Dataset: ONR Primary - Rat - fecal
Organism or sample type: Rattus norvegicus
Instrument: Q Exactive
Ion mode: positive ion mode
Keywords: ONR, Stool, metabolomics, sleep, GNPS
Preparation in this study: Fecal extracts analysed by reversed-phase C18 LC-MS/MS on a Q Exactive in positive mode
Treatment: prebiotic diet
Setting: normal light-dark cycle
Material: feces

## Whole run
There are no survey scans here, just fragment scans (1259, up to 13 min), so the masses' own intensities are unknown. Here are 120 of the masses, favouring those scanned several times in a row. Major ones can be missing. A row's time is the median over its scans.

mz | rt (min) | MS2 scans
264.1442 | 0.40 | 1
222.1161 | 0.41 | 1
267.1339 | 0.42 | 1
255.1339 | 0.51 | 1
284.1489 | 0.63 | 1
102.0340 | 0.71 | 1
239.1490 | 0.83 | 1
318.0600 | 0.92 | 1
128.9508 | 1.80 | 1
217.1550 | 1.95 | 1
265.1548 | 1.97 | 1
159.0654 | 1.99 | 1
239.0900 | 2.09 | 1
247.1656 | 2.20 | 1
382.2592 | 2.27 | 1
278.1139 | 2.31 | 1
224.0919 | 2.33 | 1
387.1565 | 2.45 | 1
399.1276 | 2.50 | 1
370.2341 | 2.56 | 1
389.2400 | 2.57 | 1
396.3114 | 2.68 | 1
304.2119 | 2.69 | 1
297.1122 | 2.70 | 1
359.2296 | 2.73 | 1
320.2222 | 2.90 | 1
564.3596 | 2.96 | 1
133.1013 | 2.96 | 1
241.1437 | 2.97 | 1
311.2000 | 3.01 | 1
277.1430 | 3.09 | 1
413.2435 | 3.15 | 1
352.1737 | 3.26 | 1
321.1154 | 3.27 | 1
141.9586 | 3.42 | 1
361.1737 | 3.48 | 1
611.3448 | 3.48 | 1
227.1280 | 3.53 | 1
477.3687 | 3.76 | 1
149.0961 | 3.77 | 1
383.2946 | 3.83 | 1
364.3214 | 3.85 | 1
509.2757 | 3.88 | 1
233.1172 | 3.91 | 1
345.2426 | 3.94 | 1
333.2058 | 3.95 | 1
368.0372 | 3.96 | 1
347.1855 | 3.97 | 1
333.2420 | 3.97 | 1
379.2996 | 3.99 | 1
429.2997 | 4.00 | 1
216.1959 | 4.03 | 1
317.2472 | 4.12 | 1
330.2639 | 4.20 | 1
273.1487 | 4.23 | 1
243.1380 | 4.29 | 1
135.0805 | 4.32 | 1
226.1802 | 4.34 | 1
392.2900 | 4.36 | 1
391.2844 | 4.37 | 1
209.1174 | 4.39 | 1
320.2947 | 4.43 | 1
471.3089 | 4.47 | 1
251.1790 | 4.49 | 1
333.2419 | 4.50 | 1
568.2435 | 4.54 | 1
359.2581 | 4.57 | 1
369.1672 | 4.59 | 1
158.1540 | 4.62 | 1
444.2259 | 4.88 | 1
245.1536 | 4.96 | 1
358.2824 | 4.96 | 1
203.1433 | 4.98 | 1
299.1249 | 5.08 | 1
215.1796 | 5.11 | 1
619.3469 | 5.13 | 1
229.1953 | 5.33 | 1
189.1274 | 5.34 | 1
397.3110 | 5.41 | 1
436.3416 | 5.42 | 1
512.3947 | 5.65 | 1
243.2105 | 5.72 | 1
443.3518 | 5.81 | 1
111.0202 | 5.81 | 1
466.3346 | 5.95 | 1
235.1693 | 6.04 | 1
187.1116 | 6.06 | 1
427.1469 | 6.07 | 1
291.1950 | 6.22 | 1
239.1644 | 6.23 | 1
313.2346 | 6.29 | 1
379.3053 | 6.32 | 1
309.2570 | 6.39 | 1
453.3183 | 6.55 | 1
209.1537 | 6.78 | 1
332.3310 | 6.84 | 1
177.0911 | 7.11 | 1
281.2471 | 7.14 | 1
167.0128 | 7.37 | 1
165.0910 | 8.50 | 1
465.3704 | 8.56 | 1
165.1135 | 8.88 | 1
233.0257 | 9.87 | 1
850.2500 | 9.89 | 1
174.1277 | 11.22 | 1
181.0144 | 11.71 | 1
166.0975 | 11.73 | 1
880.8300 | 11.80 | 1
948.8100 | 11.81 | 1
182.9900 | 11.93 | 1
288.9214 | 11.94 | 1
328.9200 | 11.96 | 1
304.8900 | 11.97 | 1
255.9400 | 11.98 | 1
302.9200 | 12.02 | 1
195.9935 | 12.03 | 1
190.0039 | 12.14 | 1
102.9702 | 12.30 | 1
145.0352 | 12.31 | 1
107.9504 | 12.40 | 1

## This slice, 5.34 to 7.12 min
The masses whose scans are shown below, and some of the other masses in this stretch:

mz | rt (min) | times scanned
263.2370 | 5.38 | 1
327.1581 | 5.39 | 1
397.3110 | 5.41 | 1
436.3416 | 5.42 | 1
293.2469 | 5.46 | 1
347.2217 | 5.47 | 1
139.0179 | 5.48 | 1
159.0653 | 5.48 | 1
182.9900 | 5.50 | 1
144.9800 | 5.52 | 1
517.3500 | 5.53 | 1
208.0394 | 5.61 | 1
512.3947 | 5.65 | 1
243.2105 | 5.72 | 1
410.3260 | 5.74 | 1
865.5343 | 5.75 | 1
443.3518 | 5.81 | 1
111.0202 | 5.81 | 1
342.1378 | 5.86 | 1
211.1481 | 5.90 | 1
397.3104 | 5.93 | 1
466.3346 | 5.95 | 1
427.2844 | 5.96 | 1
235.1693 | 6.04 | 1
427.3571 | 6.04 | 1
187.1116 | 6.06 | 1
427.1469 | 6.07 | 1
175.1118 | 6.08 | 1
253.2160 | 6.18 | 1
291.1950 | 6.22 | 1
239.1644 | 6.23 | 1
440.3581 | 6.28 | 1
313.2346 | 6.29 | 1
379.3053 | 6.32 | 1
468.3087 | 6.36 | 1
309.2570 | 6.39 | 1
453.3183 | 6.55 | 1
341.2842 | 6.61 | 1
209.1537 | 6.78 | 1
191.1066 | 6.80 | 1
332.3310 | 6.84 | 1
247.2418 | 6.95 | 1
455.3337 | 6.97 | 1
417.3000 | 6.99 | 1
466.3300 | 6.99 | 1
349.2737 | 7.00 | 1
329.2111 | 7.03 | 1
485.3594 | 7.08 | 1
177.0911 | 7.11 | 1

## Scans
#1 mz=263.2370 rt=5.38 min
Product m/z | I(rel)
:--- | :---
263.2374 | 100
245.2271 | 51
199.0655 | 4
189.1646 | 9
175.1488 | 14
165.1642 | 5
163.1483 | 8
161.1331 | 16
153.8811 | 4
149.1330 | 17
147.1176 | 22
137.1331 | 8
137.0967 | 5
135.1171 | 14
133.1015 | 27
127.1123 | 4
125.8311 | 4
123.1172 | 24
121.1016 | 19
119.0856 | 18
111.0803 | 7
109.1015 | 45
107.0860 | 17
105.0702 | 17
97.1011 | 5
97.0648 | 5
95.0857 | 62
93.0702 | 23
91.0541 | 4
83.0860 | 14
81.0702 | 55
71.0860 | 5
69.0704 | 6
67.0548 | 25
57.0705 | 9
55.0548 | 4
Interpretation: Ion formula C18H31O+; adduct and structure open. Estimated probability 1.00.
Fragment ions: m/z 55.0548 C4H7+; m/z 57.0705 C4H9+; m/z 67.0548 C5H7+; m/z 69.0704 C5H9+; m/z 71.0860 C5H11+; m/z 81.0702 C6H9+; m/z 83.0860 C6H11+; m/z 91.0541 C7H7+; m/z 93.0702 C7H9+; m/z 95.0857 C7H11+; m/z 97.0648 C6H9O+; m/z 97.1011 C7H13+; m/z 105.0702 C8H9+; m/z 107.0860 C8H11+; m/z 109.1015 C8H13+; m/z 111.0803 C7H11O+; m/z 119.0856 C9H11+; m/z 121.1016 C9H13+; m/z 123.1172 C9H15+; m/z 127.1123 C8H15O+; m/z 133.1015 C10H13+; m/z 135.1171 C10H15+; m/z 137.0967 C9H13O+; m/z 137.1331 C10H17+; m/z 147.1176 C11H15+; m/z 149.1330 C11H17+; m/z 161.1331 C12H17+; m/z 163.1483 C12H19+; m/z 165.1642 C12H21+ loss of C6H10O; m/z 175.1488 C13H19+ loss of C5H12O; m/z 189.1646 C14H21+ loss of C4H10O; m/z 245.2271 C18H29+ loss of H2O; m/z 263.2374 C18H31O+ precursor

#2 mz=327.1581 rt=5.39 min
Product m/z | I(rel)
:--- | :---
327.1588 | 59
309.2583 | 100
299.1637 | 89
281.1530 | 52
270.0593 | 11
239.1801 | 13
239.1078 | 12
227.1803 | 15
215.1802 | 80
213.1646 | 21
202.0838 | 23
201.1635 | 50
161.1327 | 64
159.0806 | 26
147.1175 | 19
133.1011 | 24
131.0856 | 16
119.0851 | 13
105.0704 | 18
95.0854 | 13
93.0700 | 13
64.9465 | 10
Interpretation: Ion formula C20H23O4+; adduct and structure open. This scan alone may not settle the call. Estimated probability 0.92.
Fragment ions: m/z 93.0700 C7H9+; m/z 95.0854 C7H11+; m/z 105.0704 C8H9+; m/z 119.0851 C9H11+; m/z 131.0856 C10H11+; m/z 133.1011 C10H13+; m/z 147.1175 C11H15+; m/z 159.0806 C11H11O+; m/z 161.1327 C12H17+; m/z 213.1646 C16H21+; m/z 227.1803 C17H23+ loss of C3O4; m/z 239.1078 C16H15O2+ loss of C4H8O2; m/z 239.1801 C18H23+ loss of C2O4; m/z 281.1530 C19H21O2+ loss of CH2O2; m/z 299.1637 C19H23O3+ loss of CO; m/z 327.1588 C20H23O4+ precursor
Chance of each structure for C20H22O4 [M+H]+: 19% triptonolide, CC(C)c1ccc2c(c1O)C(=O)CC1C3=C(CCC21C)C(=O)OC3; 9% CC(C)C1=CC2=CC3OC(=O)C4(C)CCC=C(C2=C(O)C1=O)C34C; 7% CC(C)c1cc2c(cc1O)C1(C)CCCC3(C)C(=O)OC(=C31)C2=O; 4% Triptoquinonide, CC(C)C1=CC(=O)C2=C(CCC3C4=C(CCC23C)C(=O)OC4)C1=O; 61% other

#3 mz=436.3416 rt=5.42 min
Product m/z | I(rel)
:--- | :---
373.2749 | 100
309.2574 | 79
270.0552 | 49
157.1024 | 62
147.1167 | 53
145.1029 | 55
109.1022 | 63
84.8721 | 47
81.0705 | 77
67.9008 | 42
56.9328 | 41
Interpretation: Tentatively Maxacalcitol, C=C1C(=CC=C2CCCC3(C)C2CCC3C(C)OCCC(C)(C)O)CC(O)CC1O (C26H42O4, [M+NH4]+). Estimated probability 0.56.
Fragment ions: m/z 81.0705 C6H9+; m/z 109.1022 C8H13+; m/z 147.1167 C11H15+; m/z 157.1024 C12H13+; m/z 309.2574 C23H33+; m/z 373.2749 C24H37O3+
Chance of each structure for C26H42O4 [M+NH4]+: 56% Maxacalcitol, C=C1C(=CC=C2CCCC3(C)C2CCC3C(C)OCCC(C)(C)O)CC(O)CC1O; 19% C=C1C(=CC=C2CCCC3(C)C2CCC3C(C)COCC(C)(C)O)CC(O)CC1O; 4% COCOC1CC2CC(=O)CCC2(C)C2CCC3(C)C(C(C)CCC=O)CCC3C12; 21% other

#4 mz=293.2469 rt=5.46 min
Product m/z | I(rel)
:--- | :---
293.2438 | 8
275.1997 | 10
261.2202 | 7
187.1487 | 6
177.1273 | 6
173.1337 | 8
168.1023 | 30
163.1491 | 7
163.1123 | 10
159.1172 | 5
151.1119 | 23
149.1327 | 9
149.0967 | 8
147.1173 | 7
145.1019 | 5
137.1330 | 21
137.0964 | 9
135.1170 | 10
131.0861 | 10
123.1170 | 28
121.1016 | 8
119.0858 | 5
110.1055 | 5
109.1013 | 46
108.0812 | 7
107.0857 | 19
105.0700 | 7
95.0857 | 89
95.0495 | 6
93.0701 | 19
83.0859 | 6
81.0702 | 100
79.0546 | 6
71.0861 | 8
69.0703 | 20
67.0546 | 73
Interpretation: Tentatively the lipid FA 18:3 methyl ester (C19H32O2, [M+H]+). Estimated probability 0.58.
Fragment ions: m/z 67.0546 C5H7+; m/z 69.0703 C5H9+; m/z 71.0861 C5H11+; m/z 79.0546 C6H7+; m/z 81.0702 C6H9+; m/z 83.0859 C6H11+; m/z 93.0701 C7H9+; m/z 95.0495 C6H7O+; m/z 95.0857 C7H11+; m/z 105.0700 C8H9+; m/z 107.0857 C8H11+; m/z 109.1013 C8H13+; m/z 119.0858 C9H11+; m/z 121.1016 C9H13+; m/z 123.1170 C9H15+; m/z 131.0861 C10H11+; m/z 135.1170 C10H15+; m/z 137.0964 C9H13O+; m/z 137.1330 C10H17+; m/z 145.1019 C11H13+; m/z 147.1173 C11H15+; m/z 149.0967 C10H13O+; m/z 149.1327 C11H17+; m/z 151.1119 C10H15O+; m/z 159.1172 C12H15+; m/z 163.1123 C11H15O+; m/z 163.1491 C12H19+; m/z 177.1273 C12H17O+

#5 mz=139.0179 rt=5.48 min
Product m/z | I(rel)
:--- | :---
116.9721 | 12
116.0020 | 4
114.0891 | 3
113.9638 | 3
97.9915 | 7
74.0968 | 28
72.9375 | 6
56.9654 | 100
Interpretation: Likely inorganic or metal-containing ion. Estimated probability 0.80.

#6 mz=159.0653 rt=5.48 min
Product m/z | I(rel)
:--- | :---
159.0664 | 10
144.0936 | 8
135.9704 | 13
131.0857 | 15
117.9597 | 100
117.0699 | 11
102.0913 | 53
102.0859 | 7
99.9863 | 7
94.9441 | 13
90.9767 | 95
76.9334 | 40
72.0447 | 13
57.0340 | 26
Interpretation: Ion formula probably C7H11O4+. Some main peaks are unassigned, so the spectrum may be mixed.

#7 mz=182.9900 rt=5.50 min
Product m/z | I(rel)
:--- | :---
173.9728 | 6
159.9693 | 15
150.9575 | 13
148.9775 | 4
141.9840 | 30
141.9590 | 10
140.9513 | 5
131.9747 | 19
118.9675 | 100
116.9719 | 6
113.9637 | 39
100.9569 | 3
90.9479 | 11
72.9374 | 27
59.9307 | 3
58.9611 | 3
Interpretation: Likely inorganic or metal-containing ion. Estimated probability 0.80.

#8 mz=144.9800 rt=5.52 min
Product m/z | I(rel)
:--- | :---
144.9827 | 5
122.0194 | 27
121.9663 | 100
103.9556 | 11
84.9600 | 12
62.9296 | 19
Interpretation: Likely inorganic or metal-containing ion. Estimated probability 0.80.

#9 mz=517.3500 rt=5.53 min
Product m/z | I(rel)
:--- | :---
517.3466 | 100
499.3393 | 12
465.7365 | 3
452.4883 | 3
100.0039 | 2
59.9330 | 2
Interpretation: Precursor loses H2O to 499.3393. By mass alone: 100.0039 C3H2NO3+. Tentative formulas, best first: C26H49N2O8+ 0.22. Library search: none.

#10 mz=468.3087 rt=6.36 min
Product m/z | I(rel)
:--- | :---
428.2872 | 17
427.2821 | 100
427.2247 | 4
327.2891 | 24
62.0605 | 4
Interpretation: Precursor loses C2H8NO4P to 327.2891. Tentative formulas, best first: C22H47NO7P+ 0.43. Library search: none.

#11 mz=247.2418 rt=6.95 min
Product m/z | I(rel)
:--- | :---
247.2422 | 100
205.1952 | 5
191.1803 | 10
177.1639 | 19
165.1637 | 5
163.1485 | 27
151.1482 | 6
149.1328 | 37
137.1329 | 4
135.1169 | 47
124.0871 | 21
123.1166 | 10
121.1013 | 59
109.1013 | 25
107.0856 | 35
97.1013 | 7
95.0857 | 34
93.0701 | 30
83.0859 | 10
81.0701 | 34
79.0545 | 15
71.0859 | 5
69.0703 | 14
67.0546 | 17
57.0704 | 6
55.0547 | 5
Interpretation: Ion formula C18H31+; adduct and structure open. Estimated probability 1.00.
Fragment ions: m/z 55.0547 C4H7+; m/z 57.0704 C4H9+; m/z 67.0546 C5H7+; m/z 69.0703 C5H9+; m/z 71.0859 C5H11+; m/z 79.0545 C6H7+; m/z 81.0701 C6H9+; m/z 83.0859 C6H11+; m/z 93.0701 C7H9+; m/z 95.0857 C7H11+; m/z 97.1013 C7H13+; m/z 107.0856 C8H11+; m/z 109.1013 C8H13+; m/z 121.1013 C9H13+; m/z 123.1166 C9H15+; m/z 135.1169 C10H15+; m/z 137.1329 C10H17+; m/z 149.1328 C11H17+ loss of C7H14; m/z 151.1482 C11H19+ loss of C7H12; m/z 163.1485 C12H19+ loss of C6H12; m/z 165.1637 C12H21+ loss of C6H10; m/z 177.1639 C13H21+ loss of C5H10; m/z 191.1803 C14H23+ loss of C4H8; m/z 205.1952 C15H25+ loss of C3H6; m/z 247.2422 C18H31+ precursor

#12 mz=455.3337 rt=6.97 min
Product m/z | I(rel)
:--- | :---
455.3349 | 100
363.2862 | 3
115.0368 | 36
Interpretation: C24H48NaO6+; most likely C24H48O6 as [M+Na]+. No structure assigned. Estimated probability 1.00.
Fragment ions: m/z 115.0368 C3H8NaO3+; m/z 363.2862 C21H40NaO3+ loss of C3H8O3; m/z 455.3349 C24H48NaO6+ precursor

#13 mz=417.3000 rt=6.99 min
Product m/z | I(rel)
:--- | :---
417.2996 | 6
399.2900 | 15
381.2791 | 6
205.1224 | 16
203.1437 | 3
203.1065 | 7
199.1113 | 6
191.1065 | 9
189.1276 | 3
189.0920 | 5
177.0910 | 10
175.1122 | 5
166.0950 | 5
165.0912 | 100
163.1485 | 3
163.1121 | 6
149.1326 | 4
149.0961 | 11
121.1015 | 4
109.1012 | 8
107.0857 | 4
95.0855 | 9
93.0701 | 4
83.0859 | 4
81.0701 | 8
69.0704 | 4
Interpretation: Ion formula C26H41O4+; adduct and structure open. Estimated probability 1.00.
Fragment ions: m/z 69.0704 C5H9+; m/z 81.0701 C6H9+; m/z 83.0859 C6H11+; m/z 93.0701 C7H9+; m/z 95.0855 C7H11+; m/z 109.1012 C8H13+; m/z 149.0961 C10H13O+; m/z 163.1121 C11H15O+; m/z 165.0912 C10H13O2+; m/z 175.1122 C12H15O+; m/z 177.0910 C11H13O2+; m/z 189.0920 C12H13O2+; m/z 191.1065 C12H15O2+; m/z 199.1113 C14H15O+; m/z 203.1065 C13H15O2+; m/z 205.1224 C13H17O2+; m/z 381.2791 C26H37O2+ loss of 2 H2O; m/z 399.2900 C26H39O3+ loss of H2O; m/z 417.2996 C26H41O4+ precursor

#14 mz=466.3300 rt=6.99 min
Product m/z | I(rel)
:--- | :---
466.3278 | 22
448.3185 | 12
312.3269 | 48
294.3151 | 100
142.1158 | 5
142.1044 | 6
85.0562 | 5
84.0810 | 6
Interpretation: C23H49NO6P+; most likely C23H48NO6P as [M+H]+. No structure assigned. Estimated probability 0.95. Class: Glycerophospholipids.
Fragment ions: m/z 84.0810 C5H10N+; m/z 294.3151 C20H40N+; m/z 312.3269 C20H42NO+; m/z 448.3185 C23H47NO5P+ loss of H2O; m/z 466.3278 C23H49NO6P+ precursor

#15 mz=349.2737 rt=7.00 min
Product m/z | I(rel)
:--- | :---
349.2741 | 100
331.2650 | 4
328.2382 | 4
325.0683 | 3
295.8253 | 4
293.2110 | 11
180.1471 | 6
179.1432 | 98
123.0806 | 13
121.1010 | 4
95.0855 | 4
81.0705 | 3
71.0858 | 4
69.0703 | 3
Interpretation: Ion formula C22H37O3+; adduct and structure open. Estimated probability 0.99.
Fragment ions: m/z 71.0858 C5H11+; m/z 123.0806 C8H11O+; m/z 179.1432 C12H19O+; m/z 293.2110 C18H29O3+ loss of C4H8; m/z 349.2741 C22H37O3+ precursor

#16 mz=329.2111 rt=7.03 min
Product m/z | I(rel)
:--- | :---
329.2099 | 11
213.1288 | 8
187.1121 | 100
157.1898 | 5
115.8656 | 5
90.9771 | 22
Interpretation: Ion formula C21H29O3+; adduct and structure open. Estimated probability 0.95.
Fragment ions: m/z 187.1121 C13H15O+; m/z 213.1288 C15H17O+; m/z 329.2099 C21H29O3+ precursor

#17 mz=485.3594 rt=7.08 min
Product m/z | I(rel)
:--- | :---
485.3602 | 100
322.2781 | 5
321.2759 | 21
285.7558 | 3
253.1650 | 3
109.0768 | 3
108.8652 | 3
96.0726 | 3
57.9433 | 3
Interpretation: By mass alone: 109.0768 C6H9N2+. Tentative formulas, best first: C26H49N2O6+ 0.09. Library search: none.

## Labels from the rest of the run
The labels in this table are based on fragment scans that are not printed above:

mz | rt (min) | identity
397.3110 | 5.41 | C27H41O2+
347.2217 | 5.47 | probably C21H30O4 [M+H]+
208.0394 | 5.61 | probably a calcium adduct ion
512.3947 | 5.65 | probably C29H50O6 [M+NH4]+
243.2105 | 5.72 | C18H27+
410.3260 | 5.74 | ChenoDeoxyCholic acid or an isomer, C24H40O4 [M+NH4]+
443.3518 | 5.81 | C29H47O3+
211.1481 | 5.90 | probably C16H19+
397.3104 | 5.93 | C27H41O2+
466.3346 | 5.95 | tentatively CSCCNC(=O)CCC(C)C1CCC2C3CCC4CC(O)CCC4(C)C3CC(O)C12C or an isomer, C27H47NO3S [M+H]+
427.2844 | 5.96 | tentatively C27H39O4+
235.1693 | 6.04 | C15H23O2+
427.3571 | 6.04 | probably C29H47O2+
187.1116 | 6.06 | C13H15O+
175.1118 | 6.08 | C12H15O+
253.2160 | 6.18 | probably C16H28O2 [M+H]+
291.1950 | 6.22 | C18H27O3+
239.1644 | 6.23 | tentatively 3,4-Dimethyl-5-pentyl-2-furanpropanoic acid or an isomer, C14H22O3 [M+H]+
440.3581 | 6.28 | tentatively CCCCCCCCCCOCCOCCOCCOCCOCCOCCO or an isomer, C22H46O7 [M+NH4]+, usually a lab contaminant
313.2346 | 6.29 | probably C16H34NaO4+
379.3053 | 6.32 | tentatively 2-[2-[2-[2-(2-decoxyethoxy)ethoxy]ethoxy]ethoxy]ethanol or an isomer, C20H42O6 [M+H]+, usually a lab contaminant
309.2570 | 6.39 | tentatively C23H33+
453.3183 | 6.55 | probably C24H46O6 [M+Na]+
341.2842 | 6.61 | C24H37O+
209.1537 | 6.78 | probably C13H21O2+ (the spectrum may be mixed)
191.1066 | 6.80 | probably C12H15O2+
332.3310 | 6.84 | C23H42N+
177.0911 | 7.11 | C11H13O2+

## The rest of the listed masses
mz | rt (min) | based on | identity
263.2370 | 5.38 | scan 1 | C18H31O+
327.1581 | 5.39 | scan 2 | probably C20H23O4+
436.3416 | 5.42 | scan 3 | tentatively Maxacalcitol, C26H42O4 [M+NH4]+
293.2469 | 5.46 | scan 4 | tentatively FA 18:3 methyl ester, C19H32O2 [M+H]+
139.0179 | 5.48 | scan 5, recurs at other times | probably an inorganic or metal-containing ion (perhaps background, or a peak's tail)
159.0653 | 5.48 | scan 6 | tentatively C7H11O4+ (the spectrum may be mixed)
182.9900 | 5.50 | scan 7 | probably an inorganic or metal-containing ion
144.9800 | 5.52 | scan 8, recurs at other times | probably an inorganic or metal-containing ion (perhaps background, or a peak's tail)
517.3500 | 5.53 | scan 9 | not assigned
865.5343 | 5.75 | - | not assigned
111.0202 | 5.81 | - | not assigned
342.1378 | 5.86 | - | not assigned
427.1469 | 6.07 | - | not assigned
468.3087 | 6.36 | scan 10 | not assigned
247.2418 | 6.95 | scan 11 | C18H31+
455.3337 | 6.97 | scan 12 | probably C24H48O6 [M+Na]+
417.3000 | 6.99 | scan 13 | C26H41O4+
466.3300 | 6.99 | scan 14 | probably C23H48NO6P [M+H]+
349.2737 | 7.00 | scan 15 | C22H37O3+
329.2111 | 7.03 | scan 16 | C21H29O3+
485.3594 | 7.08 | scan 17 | not assigned